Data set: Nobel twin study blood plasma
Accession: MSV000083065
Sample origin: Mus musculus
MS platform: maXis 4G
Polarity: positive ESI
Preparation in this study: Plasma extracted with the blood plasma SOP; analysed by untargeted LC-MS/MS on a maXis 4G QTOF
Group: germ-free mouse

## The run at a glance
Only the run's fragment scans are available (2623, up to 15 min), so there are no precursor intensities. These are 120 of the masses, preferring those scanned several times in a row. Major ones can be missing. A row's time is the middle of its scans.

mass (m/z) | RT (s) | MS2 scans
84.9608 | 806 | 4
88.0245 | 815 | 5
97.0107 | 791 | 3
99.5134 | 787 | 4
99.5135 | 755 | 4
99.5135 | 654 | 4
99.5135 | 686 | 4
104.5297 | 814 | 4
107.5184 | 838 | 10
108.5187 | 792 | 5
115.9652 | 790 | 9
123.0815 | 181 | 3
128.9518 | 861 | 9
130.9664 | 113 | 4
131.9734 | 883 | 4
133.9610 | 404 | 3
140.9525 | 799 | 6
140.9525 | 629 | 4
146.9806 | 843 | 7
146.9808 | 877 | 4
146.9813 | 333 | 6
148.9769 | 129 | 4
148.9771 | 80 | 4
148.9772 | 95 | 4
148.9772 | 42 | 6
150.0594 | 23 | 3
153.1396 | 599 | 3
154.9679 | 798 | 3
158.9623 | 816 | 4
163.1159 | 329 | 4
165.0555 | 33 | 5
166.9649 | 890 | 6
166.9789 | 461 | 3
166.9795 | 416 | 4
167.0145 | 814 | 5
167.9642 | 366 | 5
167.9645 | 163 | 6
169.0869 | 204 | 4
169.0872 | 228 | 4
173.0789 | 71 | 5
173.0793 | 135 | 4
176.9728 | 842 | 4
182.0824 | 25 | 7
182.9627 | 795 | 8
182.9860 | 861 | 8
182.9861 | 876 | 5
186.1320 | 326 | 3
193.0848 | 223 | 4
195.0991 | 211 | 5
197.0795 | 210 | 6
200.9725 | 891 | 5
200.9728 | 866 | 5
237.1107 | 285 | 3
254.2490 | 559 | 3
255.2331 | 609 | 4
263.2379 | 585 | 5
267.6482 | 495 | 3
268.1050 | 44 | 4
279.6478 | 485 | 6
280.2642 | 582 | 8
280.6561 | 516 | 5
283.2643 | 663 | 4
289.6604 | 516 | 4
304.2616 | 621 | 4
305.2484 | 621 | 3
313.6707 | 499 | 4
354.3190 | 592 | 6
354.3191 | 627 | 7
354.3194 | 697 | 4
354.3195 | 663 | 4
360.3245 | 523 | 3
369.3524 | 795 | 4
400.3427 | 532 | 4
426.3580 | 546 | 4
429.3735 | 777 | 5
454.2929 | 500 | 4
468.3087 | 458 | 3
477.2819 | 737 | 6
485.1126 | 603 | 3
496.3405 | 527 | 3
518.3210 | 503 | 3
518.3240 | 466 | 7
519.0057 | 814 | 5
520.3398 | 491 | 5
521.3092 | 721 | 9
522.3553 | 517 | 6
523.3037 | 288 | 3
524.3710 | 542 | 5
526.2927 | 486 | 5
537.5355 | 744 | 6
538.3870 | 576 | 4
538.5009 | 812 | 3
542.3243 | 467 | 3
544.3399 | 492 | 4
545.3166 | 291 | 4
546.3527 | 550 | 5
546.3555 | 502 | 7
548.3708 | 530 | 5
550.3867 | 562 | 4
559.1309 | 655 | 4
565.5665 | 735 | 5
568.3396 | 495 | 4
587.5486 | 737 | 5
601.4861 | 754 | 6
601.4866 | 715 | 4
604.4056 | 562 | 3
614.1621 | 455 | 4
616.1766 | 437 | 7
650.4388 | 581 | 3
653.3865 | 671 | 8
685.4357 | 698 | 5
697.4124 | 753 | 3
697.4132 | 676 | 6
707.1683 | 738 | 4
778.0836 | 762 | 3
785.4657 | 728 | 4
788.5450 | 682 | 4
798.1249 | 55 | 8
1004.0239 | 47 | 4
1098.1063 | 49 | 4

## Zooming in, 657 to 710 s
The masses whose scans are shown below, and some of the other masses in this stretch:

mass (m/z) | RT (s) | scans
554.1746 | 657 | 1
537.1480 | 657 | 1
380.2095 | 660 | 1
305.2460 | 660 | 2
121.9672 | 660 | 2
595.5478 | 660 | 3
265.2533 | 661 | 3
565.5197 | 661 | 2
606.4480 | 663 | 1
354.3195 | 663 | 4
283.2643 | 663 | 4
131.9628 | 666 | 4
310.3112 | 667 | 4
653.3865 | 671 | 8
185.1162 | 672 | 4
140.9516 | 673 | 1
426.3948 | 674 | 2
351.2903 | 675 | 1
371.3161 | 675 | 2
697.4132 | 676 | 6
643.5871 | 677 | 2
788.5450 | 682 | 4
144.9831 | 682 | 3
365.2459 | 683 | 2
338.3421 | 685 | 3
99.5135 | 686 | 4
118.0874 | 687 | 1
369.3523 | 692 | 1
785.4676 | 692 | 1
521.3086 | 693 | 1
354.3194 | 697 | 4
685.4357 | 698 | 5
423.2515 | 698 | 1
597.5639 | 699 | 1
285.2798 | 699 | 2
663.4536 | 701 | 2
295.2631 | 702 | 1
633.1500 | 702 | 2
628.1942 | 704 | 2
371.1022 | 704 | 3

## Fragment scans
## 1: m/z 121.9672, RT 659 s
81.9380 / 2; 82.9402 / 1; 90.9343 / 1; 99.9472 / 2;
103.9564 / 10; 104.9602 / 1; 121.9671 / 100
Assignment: Likely inorganic or metal-containing ion.

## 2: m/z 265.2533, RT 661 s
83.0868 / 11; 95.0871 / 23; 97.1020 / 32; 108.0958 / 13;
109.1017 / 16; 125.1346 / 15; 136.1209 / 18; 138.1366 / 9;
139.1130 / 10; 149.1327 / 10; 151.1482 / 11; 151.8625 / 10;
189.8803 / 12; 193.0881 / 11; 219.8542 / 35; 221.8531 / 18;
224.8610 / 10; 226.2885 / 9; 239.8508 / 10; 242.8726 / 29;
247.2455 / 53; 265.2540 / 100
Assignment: Ion formula probably C18H33O+.

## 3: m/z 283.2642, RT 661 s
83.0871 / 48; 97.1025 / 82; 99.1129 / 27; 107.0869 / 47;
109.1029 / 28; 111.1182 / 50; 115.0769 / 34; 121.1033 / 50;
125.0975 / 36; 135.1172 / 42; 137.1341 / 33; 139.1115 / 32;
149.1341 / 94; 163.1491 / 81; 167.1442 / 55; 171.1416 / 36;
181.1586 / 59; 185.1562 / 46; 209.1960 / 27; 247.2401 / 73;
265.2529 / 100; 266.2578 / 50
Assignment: Composition C18H35O2+; not identified further. A better scan would help confirm this. Much of the strong signal is not assigned to this ion.

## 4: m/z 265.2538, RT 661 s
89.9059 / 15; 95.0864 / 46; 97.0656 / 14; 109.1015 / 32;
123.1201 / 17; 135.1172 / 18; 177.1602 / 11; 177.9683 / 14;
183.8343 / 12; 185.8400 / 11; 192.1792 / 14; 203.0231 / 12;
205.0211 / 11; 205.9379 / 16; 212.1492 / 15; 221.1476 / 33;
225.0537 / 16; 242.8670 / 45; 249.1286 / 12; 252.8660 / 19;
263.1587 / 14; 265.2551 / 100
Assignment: No confident match or formula.

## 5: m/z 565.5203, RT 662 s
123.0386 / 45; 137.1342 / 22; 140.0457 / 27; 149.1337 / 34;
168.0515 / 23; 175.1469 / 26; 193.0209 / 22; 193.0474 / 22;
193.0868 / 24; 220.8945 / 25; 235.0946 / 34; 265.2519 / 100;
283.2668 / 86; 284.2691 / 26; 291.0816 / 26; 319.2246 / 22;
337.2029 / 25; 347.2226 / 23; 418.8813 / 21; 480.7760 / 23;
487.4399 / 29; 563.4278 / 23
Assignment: Ion formula probably C36H69O4+.

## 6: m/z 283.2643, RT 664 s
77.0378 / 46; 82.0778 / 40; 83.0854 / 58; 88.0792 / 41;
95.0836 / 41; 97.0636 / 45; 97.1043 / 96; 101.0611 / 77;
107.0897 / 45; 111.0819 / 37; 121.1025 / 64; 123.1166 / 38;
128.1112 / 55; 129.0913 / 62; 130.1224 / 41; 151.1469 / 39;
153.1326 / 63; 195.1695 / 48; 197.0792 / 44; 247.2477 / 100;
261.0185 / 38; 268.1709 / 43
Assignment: Ion formula probably C18H35O2+. Much of the strong signal is not assigned to this ion.

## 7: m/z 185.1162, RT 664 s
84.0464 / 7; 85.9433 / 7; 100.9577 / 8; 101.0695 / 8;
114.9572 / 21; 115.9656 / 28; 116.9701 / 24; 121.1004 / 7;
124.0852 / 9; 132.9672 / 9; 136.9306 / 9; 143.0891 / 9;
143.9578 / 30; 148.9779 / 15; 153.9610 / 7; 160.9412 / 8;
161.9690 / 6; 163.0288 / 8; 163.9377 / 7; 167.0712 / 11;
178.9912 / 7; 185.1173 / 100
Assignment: Neutral losses: CH2O2 + H2O to 121.1004.

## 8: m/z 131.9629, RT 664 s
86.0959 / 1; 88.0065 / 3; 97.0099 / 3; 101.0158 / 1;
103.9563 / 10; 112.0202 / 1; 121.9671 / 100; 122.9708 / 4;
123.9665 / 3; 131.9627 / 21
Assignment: Likely inorganic or metal-containing ion.

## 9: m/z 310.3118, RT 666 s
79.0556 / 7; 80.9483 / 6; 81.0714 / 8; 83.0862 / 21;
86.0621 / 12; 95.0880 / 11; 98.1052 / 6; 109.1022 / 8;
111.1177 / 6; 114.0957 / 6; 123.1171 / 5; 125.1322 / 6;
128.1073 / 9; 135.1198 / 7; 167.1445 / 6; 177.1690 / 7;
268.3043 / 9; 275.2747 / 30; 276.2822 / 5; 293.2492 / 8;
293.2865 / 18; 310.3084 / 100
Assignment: Tentatively the lipid FA 20:1 amide (C20H39NO, [M+H]+).

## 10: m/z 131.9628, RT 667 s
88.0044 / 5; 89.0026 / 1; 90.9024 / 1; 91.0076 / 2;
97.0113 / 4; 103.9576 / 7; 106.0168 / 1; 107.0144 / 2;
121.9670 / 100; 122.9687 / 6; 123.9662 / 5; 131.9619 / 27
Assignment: Likely inorganic or metal-containing ion.

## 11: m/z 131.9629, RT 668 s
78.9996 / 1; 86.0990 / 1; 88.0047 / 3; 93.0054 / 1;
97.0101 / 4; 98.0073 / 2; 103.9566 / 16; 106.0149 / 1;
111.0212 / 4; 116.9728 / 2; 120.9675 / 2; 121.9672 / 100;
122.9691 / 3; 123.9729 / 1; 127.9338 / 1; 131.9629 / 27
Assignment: Likely inorganic or metal-containing ion.

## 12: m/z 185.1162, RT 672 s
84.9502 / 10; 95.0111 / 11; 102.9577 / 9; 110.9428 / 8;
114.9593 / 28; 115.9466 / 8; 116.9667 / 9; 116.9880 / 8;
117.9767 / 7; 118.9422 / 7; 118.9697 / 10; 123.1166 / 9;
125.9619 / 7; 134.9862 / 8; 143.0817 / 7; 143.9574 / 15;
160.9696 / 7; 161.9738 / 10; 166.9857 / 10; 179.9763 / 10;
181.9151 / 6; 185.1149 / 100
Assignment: Unknown.

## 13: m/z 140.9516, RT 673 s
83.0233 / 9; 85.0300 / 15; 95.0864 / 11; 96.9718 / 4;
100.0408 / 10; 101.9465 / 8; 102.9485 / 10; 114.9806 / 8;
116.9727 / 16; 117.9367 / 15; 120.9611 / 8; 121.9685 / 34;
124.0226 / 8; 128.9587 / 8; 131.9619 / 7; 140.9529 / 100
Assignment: Likely inorganic or metal-containing ion.

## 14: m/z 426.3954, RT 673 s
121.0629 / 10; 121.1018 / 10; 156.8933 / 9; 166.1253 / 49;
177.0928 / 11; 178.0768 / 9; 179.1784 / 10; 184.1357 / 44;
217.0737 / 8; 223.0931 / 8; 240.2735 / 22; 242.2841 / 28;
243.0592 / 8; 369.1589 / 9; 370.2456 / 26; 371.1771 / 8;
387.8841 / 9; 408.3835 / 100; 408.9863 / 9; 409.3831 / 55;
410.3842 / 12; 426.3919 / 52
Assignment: Ion formula probably C26H52NO3+.

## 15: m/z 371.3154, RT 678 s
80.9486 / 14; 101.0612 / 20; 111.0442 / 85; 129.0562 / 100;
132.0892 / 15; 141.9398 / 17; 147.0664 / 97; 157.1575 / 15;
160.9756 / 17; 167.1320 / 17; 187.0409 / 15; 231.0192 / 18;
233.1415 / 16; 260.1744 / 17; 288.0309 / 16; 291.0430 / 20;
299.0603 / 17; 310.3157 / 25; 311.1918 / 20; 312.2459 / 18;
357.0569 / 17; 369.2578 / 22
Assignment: Ion formula probably C22H43O4+. Much of the strong signal is not assigned to this ion.

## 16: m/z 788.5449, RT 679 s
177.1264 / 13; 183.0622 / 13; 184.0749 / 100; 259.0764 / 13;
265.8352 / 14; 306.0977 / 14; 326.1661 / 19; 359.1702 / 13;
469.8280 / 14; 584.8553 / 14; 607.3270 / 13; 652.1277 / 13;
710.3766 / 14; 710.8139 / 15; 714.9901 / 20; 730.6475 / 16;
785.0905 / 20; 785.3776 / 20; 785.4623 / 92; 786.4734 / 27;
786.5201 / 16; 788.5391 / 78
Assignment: Ion formula probably C42H79NO10P+. Much of the strong signal is not assigned to this ion.

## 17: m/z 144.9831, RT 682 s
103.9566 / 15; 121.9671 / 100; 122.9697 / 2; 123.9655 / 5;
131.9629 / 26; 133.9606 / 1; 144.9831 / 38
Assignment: Ion formula probably C5H2N2NaS+. A better scan would help confirm this. Much of the strong signal is not assigned to this ion.

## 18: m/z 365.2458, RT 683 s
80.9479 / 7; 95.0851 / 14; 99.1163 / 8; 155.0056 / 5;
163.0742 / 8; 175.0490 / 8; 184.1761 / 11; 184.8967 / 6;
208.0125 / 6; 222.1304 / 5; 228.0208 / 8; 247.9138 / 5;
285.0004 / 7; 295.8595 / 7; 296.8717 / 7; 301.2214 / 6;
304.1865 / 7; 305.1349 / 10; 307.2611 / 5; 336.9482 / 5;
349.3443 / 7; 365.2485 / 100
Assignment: No annotation.

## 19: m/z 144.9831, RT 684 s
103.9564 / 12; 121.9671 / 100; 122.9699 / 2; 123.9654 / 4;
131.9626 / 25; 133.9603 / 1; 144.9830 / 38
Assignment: Ion formula probably C5H2N2NaS+. A better scan would help confirm this. Much of the strong signal is not assigned to this ion.

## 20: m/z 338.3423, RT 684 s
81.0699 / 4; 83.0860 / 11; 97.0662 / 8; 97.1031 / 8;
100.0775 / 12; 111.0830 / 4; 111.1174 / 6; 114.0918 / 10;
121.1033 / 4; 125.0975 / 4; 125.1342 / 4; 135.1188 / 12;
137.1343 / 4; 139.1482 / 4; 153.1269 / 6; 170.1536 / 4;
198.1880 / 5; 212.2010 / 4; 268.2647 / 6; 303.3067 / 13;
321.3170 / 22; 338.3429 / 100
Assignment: Composition C22H44NO+; not identified further.

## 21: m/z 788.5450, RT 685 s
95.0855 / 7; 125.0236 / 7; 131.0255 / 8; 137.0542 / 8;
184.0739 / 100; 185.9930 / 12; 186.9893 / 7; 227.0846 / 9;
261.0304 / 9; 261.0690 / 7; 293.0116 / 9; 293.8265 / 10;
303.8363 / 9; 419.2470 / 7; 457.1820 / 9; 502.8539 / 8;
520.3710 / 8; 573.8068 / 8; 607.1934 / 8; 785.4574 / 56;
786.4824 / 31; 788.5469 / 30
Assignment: Ion formula probably C42H79NO10P+. Class: Glycerophospholipids.
Peak formulas, by exact mass: 788.5469 = C42H79NO10P+ precursor; 261.0304 = C13H10O4P+; 227.0846 = C18H11+; 184.0739 = C5H15NO4P+; 125.0236 = C6H5O3+; 95.0855 = C7H11+

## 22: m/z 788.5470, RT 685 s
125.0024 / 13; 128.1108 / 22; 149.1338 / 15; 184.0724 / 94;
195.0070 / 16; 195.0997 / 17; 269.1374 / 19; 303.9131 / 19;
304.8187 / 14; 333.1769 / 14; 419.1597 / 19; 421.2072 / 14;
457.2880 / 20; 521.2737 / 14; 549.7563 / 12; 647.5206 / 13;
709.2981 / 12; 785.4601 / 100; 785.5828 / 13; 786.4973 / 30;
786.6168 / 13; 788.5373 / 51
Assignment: No annotation.

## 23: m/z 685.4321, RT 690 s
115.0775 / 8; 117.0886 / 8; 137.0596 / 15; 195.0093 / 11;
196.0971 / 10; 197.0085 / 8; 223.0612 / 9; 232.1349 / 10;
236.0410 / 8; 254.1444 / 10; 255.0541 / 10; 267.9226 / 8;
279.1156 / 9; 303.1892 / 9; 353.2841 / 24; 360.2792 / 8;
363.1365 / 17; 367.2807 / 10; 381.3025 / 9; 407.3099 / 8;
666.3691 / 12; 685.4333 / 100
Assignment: Ion formula probably C42H63NaO4P+. Another ion of the same compound would help confirm this.

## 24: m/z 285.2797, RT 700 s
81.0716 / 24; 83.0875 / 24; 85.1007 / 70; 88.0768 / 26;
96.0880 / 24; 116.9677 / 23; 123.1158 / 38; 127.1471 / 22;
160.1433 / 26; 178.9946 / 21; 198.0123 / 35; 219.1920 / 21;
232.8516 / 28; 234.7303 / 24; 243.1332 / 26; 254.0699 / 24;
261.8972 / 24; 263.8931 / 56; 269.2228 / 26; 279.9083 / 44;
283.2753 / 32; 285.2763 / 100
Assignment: Ion formula probably C18H37O2+.

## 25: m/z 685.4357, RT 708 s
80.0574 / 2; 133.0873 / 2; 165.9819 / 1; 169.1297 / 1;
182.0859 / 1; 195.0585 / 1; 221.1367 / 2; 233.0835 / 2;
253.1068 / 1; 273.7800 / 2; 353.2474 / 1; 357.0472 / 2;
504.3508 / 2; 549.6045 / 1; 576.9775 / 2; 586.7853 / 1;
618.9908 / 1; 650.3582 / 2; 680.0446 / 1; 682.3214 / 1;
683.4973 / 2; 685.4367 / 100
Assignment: Composition C42H63NaO4P+; not identified further. Another ion of the same compound would help confirm this.

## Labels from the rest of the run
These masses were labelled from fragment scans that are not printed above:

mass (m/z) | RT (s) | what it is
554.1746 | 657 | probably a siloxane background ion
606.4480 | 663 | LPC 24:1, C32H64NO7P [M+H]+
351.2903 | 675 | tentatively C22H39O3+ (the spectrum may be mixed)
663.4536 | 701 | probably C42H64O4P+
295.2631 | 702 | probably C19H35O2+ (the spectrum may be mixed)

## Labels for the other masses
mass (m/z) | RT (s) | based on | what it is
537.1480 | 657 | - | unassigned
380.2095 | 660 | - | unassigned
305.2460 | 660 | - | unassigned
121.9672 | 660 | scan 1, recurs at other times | probably an inorganic or metal-containing ion (perhaps background, or a peak's tail)
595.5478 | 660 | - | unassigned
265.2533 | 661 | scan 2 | tentatively C18H33O+
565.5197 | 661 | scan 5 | tentatively C36H69O4+
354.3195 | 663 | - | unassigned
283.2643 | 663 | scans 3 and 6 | probably C18H35O2+ (the spectrum may be mixed)
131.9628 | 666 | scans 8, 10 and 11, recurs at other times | probably an inorganic or metal-containing ion (perhaps background, or a peak's tail)
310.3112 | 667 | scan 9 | tentatively FA 20:1 amide, C20H39NO [M+H]+
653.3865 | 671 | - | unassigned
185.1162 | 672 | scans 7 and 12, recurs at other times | unassigned (perhaps background, or a peak's tail)
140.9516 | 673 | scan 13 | probably an inorganic or metal-containing ion
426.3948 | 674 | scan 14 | tentatively C26H52NO3+
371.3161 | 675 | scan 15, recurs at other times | tentatively C22H43O4+ (the spectrum may be mixed) (perhaps background, or a peak's tail)
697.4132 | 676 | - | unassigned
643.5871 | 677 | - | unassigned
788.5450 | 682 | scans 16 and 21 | tentatively C42H79NO10P+ (the spectrum may be mixed)
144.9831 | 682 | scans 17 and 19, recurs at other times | tentatively C5H2N2NaS+ (the spectrum may be mixed) (perhaps background, or a peak's tail)
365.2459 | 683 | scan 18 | unassigned
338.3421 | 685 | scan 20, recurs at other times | probably C22H44NO+ (perhaps background, or a peak's tail)
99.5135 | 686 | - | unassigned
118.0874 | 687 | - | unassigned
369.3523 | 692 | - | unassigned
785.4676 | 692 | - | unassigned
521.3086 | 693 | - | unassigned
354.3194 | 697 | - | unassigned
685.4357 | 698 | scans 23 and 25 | tentatively C42H63NaO4P+
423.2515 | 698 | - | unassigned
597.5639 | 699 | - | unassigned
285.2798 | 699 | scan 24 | tentatively C18H37O2+
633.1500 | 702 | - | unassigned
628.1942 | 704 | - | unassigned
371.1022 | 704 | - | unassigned